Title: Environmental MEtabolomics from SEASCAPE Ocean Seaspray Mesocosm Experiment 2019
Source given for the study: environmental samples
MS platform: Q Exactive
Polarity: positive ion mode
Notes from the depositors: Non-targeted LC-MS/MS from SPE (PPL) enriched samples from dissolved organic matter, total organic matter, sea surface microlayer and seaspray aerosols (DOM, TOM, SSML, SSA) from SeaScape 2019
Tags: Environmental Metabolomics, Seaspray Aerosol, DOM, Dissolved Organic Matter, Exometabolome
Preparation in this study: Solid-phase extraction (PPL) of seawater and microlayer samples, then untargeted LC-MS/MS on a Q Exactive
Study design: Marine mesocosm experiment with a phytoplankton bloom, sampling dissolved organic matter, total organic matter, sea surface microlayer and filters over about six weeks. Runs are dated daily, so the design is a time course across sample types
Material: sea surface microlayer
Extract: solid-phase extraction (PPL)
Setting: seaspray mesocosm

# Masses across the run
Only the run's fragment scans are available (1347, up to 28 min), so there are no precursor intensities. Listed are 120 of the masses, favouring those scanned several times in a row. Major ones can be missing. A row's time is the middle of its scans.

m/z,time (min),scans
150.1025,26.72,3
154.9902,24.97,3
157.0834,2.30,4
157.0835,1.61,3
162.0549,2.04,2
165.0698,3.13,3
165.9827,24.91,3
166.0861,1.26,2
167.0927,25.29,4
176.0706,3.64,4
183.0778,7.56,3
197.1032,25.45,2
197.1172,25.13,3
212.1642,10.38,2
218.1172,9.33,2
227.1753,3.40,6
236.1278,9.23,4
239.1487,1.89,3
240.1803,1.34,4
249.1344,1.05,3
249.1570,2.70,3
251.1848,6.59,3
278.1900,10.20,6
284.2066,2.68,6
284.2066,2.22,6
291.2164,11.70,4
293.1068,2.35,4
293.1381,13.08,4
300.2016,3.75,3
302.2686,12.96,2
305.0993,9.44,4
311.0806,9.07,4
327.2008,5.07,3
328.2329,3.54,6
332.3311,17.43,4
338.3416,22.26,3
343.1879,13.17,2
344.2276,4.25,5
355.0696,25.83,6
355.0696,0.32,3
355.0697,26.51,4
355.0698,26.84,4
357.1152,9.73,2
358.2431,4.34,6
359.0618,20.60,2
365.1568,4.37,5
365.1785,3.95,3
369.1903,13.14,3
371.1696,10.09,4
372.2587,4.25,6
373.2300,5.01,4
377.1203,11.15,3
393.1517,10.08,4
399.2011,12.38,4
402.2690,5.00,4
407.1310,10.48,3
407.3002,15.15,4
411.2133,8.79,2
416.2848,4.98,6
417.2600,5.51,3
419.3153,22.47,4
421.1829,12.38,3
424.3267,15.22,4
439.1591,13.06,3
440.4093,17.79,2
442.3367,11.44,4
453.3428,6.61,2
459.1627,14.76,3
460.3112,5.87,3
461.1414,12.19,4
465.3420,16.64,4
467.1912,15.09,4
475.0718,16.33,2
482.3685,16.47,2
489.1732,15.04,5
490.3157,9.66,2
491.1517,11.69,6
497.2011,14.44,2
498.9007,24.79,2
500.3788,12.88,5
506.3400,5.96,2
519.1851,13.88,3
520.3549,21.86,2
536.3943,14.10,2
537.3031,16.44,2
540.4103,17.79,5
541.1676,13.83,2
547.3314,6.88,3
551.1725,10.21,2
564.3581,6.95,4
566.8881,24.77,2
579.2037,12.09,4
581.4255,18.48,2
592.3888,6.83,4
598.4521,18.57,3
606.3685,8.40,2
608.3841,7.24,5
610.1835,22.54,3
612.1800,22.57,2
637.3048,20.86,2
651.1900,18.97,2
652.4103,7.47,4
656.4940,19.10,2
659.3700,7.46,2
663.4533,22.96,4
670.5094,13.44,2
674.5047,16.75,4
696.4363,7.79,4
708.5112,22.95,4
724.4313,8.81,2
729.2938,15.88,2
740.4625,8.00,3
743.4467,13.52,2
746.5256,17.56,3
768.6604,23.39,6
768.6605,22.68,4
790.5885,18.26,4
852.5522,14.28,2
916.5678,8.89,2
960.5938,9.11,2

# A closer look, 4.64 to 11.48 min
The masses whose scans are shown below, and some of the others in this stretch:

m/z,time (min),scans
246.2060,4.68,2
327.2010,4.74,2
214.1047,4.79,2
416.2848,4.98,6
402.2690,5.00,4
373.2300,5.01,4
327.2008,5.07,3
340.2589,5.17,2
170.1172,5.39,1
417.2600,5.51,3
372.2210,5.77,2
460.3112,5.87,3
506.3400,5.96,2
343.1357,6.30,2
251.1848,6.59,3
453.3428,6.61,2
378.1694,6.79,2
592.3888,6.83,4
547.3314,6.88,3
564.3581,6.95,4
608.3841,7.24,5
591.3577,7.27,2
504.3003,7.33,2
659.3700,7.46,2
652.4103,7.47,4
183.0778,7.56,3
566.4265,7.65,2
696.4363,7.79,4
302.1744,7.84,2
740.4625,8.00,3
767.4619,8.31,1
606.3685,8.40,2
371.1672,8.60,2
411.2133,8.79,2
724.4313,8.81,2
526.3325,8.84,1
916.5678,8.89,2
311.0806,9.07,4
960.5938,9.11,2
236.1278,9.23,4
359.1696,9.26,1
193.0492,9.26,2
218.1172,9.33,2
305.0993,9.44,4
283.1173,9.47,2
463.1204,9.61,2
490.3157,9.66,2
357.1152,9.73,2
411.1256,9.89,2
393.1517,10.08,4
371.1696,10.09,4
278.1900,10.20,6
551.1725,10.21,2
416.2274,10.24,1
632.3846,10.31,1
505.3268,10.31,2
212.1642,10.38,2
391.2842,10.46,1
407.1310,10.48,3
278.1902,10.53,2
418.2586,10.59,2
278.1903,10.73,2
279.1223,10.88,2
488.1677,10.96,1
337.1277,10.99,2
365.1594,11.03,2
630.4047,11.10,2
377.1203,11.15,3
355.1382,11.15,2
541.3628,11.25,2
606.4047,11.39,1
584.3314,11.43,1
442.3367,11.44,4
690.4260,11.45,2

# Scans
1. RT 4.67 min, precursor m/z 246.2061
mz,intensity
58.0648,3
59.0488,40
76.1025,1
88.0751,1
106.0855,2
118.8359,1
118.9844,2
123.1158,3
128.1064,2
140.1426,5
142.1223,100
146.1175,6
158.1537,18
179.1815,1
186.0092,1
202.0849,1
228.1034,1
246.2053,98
[M+H]+ of C13H27NO3; best candidate, uncertain: CC(C)(O)CON1C(C)(C)CC(O)CC1(C)C.
Assigned peaks: 246.2053 C13H28NO3+ precursor | 158.1537 C9H20NO+ (loss of C4H8O2) | 146.1175 C7H16NO2+ | 142.1223 C8H16NO+ | 140.1426 C9H18N+ | 59.0488 C3H7O+
Candidates for C13H27NO3 [M+H]+, with the chance of each: CC(C)(O)CON1C(C)(C)CC(O)CC1(C)C: 0.50 | other: 0.50

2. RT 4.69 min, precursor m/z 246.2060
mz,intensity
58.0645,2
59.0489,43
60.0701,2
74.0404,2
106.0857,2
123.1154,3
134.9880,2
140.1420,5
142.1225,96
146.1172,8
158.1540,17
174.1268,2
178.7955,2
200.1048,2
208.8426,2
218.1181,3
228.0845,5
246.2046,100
Likely formula C13H27NO3 ([M+H]+, ion C13H28NO3+).
Assigned peaks: 246.2046 C13H28NO3+ precursor | 158.1540 C9H20NO+ (loss of C4H8O2) | 146.1172 C7H16NO2+ | 142.1225 C8H16NO+ | 59.0489 C3H7O+
Candidates for C13H27NO3 [M+H]+, with the chance of each: CC(C)(O)CON1C(C)(C)CC(O)CC1(C)C: 0.50 | other: 0.50

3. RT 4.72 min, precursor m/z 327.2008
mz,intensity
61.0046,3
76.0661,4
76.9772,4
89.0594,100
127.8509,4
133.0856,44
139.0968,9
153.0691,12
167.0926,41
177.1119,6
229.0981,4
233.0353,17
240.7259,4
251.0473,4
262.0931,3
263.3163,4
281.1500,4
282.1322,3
[M+H]+ of C14H30O8; best candidate, uncertain: heptaethylene glycol, OCCOCCOCCOCCOCCOCCOCCO. Likely class: Organooxygen compounds. This scan alone may not settle the call.
Assigned peaks: 177.1119 C8H17O4+ | 153.0691 C12H9+ | 133.0856 C6H13O3+ | 89.0594 C4H9O2+
Candidates for C14H30O8 [M+H]+, with the chance of each: heptaethylene glycol, OCCOCCOCCOCCOCCOCCOCCO: 0.67 | other: 0.33

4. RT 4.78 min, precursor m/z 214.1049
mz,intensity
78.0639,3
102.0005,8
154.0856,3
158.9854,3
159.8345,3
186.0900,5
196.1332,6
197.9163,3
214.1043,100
Best ion formula, uncertain: C8H17NNaO4+. Another ion of the same compound would help confirm this.

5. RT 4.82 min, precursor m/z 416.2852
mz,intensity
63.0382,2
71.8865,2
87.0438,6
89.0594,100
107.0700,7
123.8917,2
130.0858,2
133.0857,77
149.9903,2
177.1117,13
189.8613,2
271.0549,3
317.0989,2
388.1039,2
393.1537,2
Likely formula C18H38O9 ([M+NH4]+, ion C18H42NO9+). Likely class: Organooxygen compounds.
Assigned peaks: 177.1117 C8H17O4+ | 133.0857 C6H13O3+ | 107.0700 C4H11O3+ | 89.0594 C4H9O2+ | 87.0438 C4H7O2+
Candidates for C18H38O9 [M+NH4]+, with the chance of each: 3,6,9,12,15,18,21,24-octaoxahexacosan-1-ol, CCOCCOCCOCCOCCOCCOCCOCCOCCO: 0.41 | other: 0.59

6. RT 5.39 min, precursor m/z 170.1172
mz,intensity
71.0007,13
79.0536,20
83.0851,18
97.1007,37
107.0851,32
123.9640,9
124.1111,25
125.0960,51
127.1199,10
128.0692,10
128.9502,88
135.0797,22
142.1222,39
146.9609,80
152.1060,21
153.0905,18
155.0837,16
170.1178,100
Composition C9H16NO2+; not identified further. This scan alone may not settle the call.
Assigned peaks: 170.1178 C9H16NO2+ precursor | 153.0905 C9H13O2+ (loss of NH3) | 152.1060 C9H14NO+ (loss of H2O) | 142.1222 C8H16NO+ (loss of CO) | 135.0797 C9H11O+ (loss of H2O + NH3) | 125.0960 C8H13O+ (loss of CH3NO) | 124.1111 C8H14N+ (loss of CH2O2) | 107.0851 C8H11+ (loss of CH5NO2) | 97.1007 C7H13+ (loss of C2H3NO2) | 83.0851 C6H11+ (loss of C3H5NO2) | 79.0536 C6H7+ (loss of C3H9NO2)

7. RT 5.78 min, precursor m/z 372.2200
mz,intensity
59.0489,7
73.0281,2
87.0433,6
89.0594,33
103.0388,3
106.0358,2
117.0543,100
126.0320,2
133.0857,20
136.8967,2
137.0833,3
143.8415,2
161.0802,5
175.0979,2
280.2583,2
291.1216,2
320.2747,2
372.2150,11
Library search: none. Formula candidates: C19H34NO4S+, score 0.78. Top candidate: [M+H]+ of C19H33NO4S. If C19H34NO4S+: peaks explained: 161.0802 C7H13O4+, 117.0543 C5H9O3+, 87.0433 C4H7O2+, 59.0489 C3H7O+.

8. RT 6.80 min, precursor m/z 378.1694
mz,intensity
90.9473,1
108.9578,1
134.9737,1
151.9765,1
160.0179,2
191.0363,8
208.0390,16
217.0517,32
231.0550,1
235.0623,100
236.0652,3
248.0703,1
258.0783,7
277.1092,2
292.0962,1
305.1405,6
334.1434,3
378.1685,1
Probably not a sample metabolite as such: iron adduct ion, FeC16H34O6+.

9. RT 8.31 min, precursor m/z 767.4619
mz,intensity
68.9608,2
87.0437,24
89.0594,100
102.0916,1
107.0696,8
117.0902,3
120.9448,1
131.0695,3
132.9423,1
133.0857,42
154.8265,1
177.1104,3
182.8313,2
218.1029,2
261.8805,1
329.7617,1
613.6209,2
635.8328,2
[M+H]+ of C34H70O18, probably HO-PEG17-OH, OCCOCCOCCOCCOCCOCCOCCOCCOCCOCCOCCOCCOCCOCCOCCOCCOCCO. Likely class: Organooxygen compounds.
Assigned peaks: 133.0857 C6H13O3+ (piece *CCOCCOCCO) | 107.0696 C4H11O3+ (piece *OCCOCCO) | 89.0594 C4H9O2+ (piece *CCOCCO) | 87.0437 C4H7O2+
Candidates for C34H70O18 [M+H]+, with the chance of each: HO-PEG17-OH, OCCOCCOCCOCCOCCOCCOCCOCCOCCOCCOCCOCCOCCOCCOCCOCCOCCO: 0.80 | other: 0.20

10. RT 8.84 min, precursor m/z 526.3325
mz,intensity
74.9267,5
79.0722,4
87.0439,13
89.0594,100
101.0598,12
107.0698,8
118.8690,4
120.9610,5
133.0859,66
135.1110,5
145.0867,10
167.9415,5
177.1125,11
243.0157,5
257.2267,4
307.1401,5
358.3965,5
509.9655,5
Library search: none. Formula: undetermined. Fragments with one fitting formula: 133.0859 C6H13O3+, 107.0698 C4H11O3+, 101.0598 C5H9O2+, 89.0594 C4H9O2+, 87.0439 C4H7O2+.

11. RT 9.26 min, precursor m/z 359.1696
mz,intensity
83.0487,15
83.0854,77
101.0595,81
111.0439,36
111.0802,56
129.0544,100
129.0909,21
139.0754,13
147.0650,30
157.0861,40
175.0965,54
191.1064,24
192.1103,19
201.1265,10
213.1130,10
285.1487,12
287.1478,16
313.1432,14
Best ion formula, uncertain: C17H27O8+.
Assigned peaks: 287.1478 C14H23O6+ (loss of C3H4O2) | 201.1265 C14H17O+ | 191.1064 C12H15O2+ | 175.0965 C8H15O4+ | 157.0861 C8H13O3+ | 147.0650 C6H11O4+ | 139.0754 C8H11O2+ | 129.0909 C7H13O2+ | 129.0544 C6H9O3+ | 111.0802 C7H11O+ | 111.0439 C6H7O2+ | 101.0595 C5H9O2+ | 83.0854 C6H11+ | 83.0487 C5H7O+

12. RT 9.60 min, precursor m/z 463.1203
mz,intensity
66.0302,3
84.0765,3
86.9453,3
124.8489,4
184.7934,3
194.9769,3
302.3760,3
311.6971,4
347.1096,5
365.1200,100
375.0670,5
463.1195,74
Likely formula C20H24O11 ([M+Na]+, ion C20H24NaO11+). Likely class: Carboxylic acids and derivatives. This scan alone may not settle the call.
Assigned peaks: 463.1195 C20H24NaO11+ precursor | 375.0670 C16H16NaO9+ (loss of C4H8O2) | 365.1200 C16H22NaO8+ (loss of C4H2O3) | 347.1096 C16H20NaO7+
Candidates for C20H24O11 [M+Na]+, with the chance of each: O=C(O)C=CC(=O)OCCOCCOC(=O)c1ccccc1C(=O)OCCOCCO (in silico): 0.10 | other: 0.90

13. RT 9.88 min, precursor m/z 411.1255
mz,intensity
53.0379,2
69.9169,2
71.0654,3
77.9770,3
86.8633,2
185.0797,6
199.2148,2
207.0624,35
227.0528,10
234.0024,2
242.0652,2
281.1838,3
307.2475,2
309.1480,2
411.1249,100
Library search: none. Formula: undetermined.

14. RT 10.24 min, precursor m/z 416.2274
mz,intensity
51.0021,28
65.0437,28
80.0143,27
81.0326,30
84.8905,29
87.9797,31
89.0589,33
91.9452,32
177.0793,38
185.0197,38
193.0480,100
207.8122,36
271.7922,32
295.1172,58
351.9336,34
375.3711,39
Best ion formula, uncertain: C20H34NO8+. This scan alone may not settle the call.

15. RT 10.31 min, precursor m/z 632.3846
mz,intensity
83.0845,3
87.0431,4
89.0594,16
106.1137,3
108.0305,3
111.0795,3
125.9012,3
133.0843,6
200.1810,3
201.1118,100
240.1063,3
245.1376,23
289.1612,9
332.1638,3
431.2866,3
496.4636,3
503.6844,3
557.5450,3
Likely formula C28H54O14 ([M+NH4]+, ion C28H58NO14+). This scan alone may not settle the call.
Assigned peaks: 245.1376 C12H21O5+ | 201.1118 C10H17O4+ | 89.0594 C4H9O2+
Candidates for C28H54O14 [M+NH4]+, with the chance of each: O=C(CCCCCCC(=O)OCCOCCOCCOCCOCCO)OCCOCCOCCOCCOCCO (in silico): 0.12 | O=C(O)CCCCCCC(=O)OCCOCCOCCOCCOCCOCCOCCOCCOCCOCCO (in silico): 0.05 | other: 0.83

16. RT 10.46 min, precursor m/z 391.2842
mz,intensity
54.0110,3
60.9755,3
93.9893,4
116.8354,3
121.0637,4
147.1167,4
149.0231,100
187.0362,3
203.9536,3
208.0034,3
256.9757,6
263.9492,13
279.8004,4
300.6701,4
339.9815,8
Likely formula C24H38O4 ([M+H]+, ion C24H39O4+). Likely class: Benzene and substituted derivatives.
Assigned peaks: 149.0231 C8H5O3+
Candidates for C24H38O4 [M+H]+, with the chance of each: Dioctyl Phthalate, CCCCCCCCOC(=O)c1ccccc1C(=O)OCCCCCCCC: 0.07 | Diisooctyl phthalate, CC(C)CCCCCOC(=O)c1ccccc1C(=O)OCCCCCC(C)C: 0.06 | other: 0.87

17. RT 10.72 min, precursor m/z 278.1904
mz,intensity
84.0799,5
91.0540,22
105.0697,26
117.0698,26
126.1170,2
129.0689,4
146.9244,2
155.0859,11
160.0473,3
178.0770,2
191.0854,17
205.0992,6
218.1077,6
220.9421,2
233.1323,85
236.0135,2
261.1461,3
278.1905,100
Composition C20H24N+; not identified further. Likely class: Dibenzocycloheptenes.
Assigned peaks: 278.1905 C20H24N+ precursor | 233.1323 C18H17+ (loss of C2H7N) | 191.0854 C15H11+ (loss of C5H13N) | 155.0859 C12H11+ | 129.0689 C10H9+ | 117.0698 C9H9+ | 105.0697 C8H9+ | 91.0540 C7H7+ | 84.0799 C5H10N+

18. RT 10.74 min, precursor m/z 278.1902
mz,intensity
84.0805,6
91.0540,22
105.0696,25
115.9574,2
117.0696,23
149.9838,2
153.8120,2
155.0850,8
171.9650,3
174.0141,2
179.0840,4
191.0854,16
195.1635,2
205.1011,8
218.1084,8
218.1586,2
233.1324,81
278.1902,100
Composition C20H24N+; not identified further. Likely class: Dibenzocycloheptenes.
Assigned peaks: 278.1902 C20H24N+ precursor | 233.1324 C18H17+ (loss of C2H7N) | 205.1011 C16H13+ (loss of C4H11N) | 191.0854 C15H11+ (loss of C5H13N) | 155.0850 C12H11+ | 117.0696 C9H9+ | 105.0696 C8H9+ | 91.0540 C7H7+ | 84.0805 C5H10N+

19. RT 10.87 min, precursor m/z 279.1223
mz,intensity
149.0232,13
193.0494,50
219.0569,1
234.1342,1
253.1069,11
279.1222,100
Composition C15H19O5+; not identified further.
Assigned peaks: 279.1222 C15H19O5+ precursor | 253.1069 C13H17O5+ (loss of C2H2) | 193.0494 C10H9O4+ (loss of C5H10O) | 149.0232 C8H5O3+
Candidates for C15H20O6 [M+H-H2O]+, with the chance of each: CC(C)(CO)COC(=O)c1ccc(C(=O)OCCO)cc1: 0.16 | other: 0.84

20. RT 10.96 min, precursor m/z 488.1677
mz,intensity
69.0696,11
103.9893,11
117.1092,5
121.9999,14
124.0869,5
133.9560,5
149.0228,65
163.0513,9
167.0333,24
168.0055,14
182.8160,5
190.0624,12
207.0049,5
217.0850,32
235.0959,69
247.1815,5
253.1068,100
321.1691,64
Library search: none. Formula candidates: C23H31KNO8+, score 0.10. Fragments with one fitting formula: 124.0869 C6H10N3+, 69.0696 C5H9+.

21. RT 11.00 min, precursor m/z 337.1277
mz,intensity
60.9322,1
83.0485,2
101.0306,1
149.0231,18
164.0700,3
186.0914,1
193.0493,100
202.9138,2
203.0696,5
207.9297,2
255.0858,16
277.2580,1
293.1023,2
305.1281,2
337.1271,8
Best ion formula, uncertain: C17H21O7+.
Assigned peaks: 337.1271 C17H21O7+ precursor | 255.0858 C12H15O6+ (loss of C5H6O) | 203.0696 C12H11O3+ | 193.0493 C10H9O4+ | 149.0231 C8H5O3+

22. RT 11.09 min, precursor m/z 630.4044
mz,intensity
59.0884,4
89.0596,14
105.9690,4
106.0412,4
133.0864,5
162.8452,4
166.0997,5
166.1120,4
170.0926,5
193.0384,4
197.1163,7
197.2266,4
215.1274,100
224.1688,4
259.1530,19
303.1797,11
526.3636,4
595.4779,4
Likely formula C29H56O13 ([M+NH4]+, ion C29H60NO13+).
Assigned peaks: 303.1797 C15H27O6+ | 259.1530 C13H23O5+ | 215.1274 C11H19O4+ | 197.2266 C14H29+ | 197.1163 C11H17O3+ | 133.0864 C6H13O3+ | 89.0596 C4H9O2+

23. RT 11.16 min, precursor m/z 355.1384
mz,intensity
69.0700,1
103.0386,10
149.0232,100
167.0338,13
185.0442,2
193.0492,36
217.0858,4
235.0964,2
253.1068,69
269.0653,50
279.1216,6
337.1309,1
Likely formula C17H22O8 ([M+H]+, ion C17H23O8+). Likely class: Benzene and substituted derivatives.
Assigned peaks: 279.1216 C15H19O5+ (loss of C2H4O3) | 269.0653 C12H13O7+ (loss of C5H10O) | 253.1068 C13H17O5+ | 217.0858 C13H13O3+ | 193.0492 C10H9O4+ | 167.0338 C8H7O4+ | 149.0232 C8H5O3+ | 103.0386 C4H7O3+

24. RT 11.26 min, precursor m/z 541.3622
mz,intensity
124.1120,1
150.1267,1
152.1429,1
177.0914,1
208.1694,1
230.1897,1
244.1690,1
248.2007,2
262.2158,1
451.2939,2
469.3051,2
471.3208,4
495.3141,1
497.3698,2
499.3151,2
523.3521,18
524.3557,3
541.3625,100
Likely formula C32H48N2O5 ([M+H]+, ion C32H49N2O5+).
Assigned peaks: 541.3625 C32H49N2O5+ precursor | 523.3521 C32H47N2O4+ (loss of H2O) | 499.3151 C29H43N2O5+ (loss of C3H6) | 471.3208 C28H43N2O4+ (loss of C4H6O) | 469.3051 C28H41N2O4+ (loss of C4H8O) | 451.2939 C28H39N2O3+ (loss of C4H10O2) | 262.2158 C17H28NO+ | 248.2007 C16H26NO+ | 244.1690 C16H22NO+ | 230.1897 C16H24N+ | 208.1694 C13H22NO+ | 177.0914 C11H13O2+ | 152.1429 C10H18N+ | 150.1267 C10H16N+ | 124.1120 C8H14N+

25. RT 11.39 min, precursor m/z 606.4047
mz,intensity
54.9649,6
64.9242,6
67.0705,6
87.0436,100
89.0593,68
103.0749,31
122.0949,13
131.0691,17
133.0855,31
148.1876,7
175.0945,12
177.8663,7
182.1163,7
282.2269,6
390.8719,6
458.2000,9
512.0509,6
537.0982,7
Best ion formula, uncertain: C27H60NO13+. This spectrum alone may not be enough to confirm it.
Assigned peaks: 182.1163 C10H16NO2+ | 133.0855 C6H13O3+ | 131.0691 C6H11O3+ | 103.0749 C5H11O2+ | 89.0593 C4H9O2+ | 87.0436 C4H7O2+

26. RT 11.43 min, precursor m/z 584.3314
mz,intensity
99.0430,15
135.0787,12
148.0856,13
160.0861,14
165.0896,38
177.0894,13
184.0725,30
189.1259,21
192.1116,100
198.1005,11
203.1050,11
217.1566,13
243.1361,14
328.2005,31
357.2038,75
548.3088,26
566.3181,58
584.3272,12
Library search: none. Formula: undetermined. Mass differences fit 2 H2O to 548.3088. Fragments with one fitting formula: 160.0861 C9H10N3+.

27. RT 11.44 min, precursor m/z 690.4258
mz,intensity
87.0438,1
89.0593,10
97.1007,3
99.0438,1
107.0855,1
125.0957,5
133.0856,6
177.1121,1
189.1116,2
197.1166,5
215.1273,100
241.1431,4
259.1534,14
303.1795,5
Likely formula C31H60O15 ([M+NH4]+, ion C31H64NO15+).
Assigned peaks: 303.1795 C15H27O6+ | 259.1534 C13H23O5+ | 215.1273 C11H19O4+ | 197.1166 C11H17O3+ | 133.0856 C6H13O3+ | 125.0957 C8H13O+ | 89.0593 C4H9O2+
Candidates for C31H60O15 [M+NH4]+, with the chance of each: O=C(O)CCCCCCCC(=O)OCCOCCOCCOCCOCCOCCOCCOCCOCCOCCOCCO (in silico): 0.20 | other: 0.80

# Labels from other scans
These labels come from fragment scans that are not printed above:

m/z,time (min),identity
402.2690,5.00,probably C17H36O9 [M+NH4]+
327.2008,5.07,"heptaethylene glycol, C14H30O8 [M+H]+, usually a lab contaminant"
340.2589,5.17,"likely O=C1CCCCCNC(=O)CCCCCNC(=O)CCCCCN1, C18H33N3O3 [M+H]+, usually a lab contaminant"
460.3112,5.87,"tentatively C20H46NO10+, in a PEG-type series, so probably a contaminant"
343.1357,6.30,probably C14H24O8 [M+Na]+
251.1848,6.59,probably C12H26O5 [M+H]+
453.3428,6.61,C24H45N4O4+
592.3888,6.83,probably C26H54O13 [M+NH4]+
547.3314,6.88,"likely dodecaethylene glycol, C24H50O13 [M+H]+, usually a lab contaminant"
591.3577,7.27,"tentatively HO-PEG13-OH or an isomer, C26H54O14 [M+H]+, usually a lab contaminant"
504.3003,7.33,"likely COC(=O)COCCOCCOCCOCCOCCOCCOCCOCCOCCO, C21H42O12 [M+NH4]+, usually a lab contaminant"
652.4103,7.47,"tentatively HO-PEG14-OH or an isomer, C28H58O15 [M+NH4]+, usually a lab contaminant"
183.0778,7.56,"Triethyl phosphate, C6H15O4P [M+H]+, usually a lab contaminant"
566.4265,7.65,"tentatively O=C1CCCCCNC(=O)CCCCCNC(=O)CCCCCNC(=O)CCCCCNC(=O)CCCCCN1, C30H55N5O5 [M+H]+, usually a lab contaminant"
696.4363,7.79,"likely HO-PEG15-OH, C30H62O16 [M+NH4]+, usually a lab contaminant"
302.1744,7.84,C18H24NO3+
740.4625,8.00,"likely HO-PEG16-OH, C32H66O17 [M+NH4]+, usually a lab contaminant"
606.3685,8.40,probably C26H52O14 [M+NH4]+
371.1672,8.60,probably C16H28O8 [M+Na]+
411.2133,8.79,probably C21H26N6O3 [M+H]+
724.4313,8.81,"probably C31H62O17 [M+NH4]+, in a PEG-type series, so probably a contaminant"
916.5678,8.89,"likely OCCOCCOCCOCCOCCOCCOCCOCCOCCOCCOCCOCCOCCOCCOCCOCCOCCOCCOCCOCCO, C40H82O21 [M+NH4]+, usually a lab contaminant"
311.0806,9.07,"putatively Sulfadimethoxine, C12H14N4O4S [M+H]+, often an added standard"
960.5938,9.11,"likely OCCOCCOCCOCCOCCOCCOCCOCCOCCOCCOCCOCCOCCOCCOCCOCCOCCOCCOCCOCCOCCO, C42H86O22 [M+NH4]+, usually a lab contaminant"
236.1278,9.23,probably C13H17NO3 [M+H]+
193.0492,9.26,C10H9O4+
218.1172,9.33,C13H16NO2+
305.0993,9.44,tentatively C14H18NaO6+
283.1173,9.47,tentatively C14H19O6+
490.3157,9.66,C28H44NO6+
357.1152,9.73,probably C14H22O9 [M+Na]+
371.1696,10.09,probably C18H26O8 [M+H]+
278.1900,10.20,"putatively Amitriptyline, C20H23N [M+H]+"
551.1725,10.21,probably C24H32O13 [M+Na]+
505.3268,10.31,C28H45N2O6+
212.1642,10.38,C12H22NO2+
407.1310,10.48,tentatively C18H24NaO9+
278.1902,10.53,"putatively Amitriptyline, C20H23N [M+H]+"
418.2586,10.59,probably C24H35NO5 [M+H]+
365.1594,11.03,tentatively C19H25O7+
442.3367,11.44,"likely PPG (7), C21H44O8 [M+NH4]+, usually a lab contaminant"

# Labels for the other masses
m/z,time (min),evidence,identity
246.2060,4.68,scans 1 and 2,"tentatively CC(C)(O)CON1C(C)(C)CC(O)CC1(C)C, C13H27NO3 [M+H]+, usually a lab contaminant"
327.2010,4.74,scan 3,"tentatively heptaethylene glycol, C14H30O8 [M+H]+, usually a lab contaminant"
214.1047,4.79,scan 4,tentatively C8H17NNaO4+
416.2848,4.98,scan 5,"probably C18H38O9 [M+NH4]+, in a PEG-type series, so probably a contaminant"
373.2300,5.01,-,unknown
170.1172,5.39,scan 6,probably C9H16NO2+
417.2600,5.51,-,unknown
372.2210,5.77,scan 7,unknown
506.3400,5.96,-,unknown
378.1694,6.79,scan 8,probably an iron adduct ion
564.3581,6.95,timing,"probably [M+NH4]+ of the molecule that gives 547.3314 (likely dodecaethylene glycol), usually a lab contaminant"
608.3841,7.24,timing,"probably [M+NH4]+ of the molecule that gives 591.3577 (tentatively HO-PEG13-OH or an isomer), usually a lab contaminant"
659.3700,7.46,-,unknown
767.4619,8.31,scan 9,"likely HO-PEG17-OH, C34H70O18 [M+H]+, usually a lab contaminant"
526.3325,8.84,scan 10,unknown
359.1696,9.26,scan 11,tentatively C17H27O8+
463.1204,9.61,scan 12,probably C20H24O11 [M+Na]+
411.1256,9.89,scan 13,unknown
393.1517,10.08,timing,probably [M+Na]+ of the molecule that gives 371.1696 (C18H26O8)
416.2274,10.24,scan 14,tentatively C20H34NO8+
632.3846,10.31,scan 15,probably C28H54O14 [M+NH4]+
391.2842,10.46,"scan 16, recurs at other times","probably C24H38O4 [M+H]+ (perhaps background, or a peak's tail)"
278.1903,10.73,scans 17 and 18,C20H24N+
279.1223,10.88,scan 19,C15H19O5+
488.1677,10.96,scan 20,unknown
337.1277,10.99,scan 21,tentatively C17H21O7+
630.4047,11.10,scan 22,probably C29H56O13 [M+NH4]+
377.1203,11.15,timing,probably [M+Na]+ of the molecule that gives 355.1382 (C17H22O8)
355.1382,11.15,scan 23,probably C17H22O8 [M+H]+
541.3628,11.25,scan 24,probably C32H48N2O5 [M+H]+
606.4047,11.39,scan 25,tentatively C27H60NO13+
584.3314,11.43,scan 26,unknown
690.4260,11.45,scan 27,probably C31H60O15 [M+NH4]+

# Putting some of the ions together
- At 6.88 min, 2 masses probably come from one molecule, likely dodecaethylene glycol (C24H50O13), usually a lab contaminant: 547.3314 [M+H]+ and 564.3581 [M+NH4]+.
- At 7.27 min, 2 masses probably come from one molecule, tentatively HO-PEG13-OH or an isomer (C26H54O14), usually a lab contaminant: 591.3577 [M+H]+ and 608.3841 [M+NH4]+.
- At 10.09 min, 2 masses probably come from one molecule, C18H26O8: 371.1696 [M+H]+ and 393.1517 [M+Na]+.
- At 11.15 min, 2 masses probably come from one molecule, C17H22O8: 355.1382 [M+H]+ and 377.1203 [M+Na]+.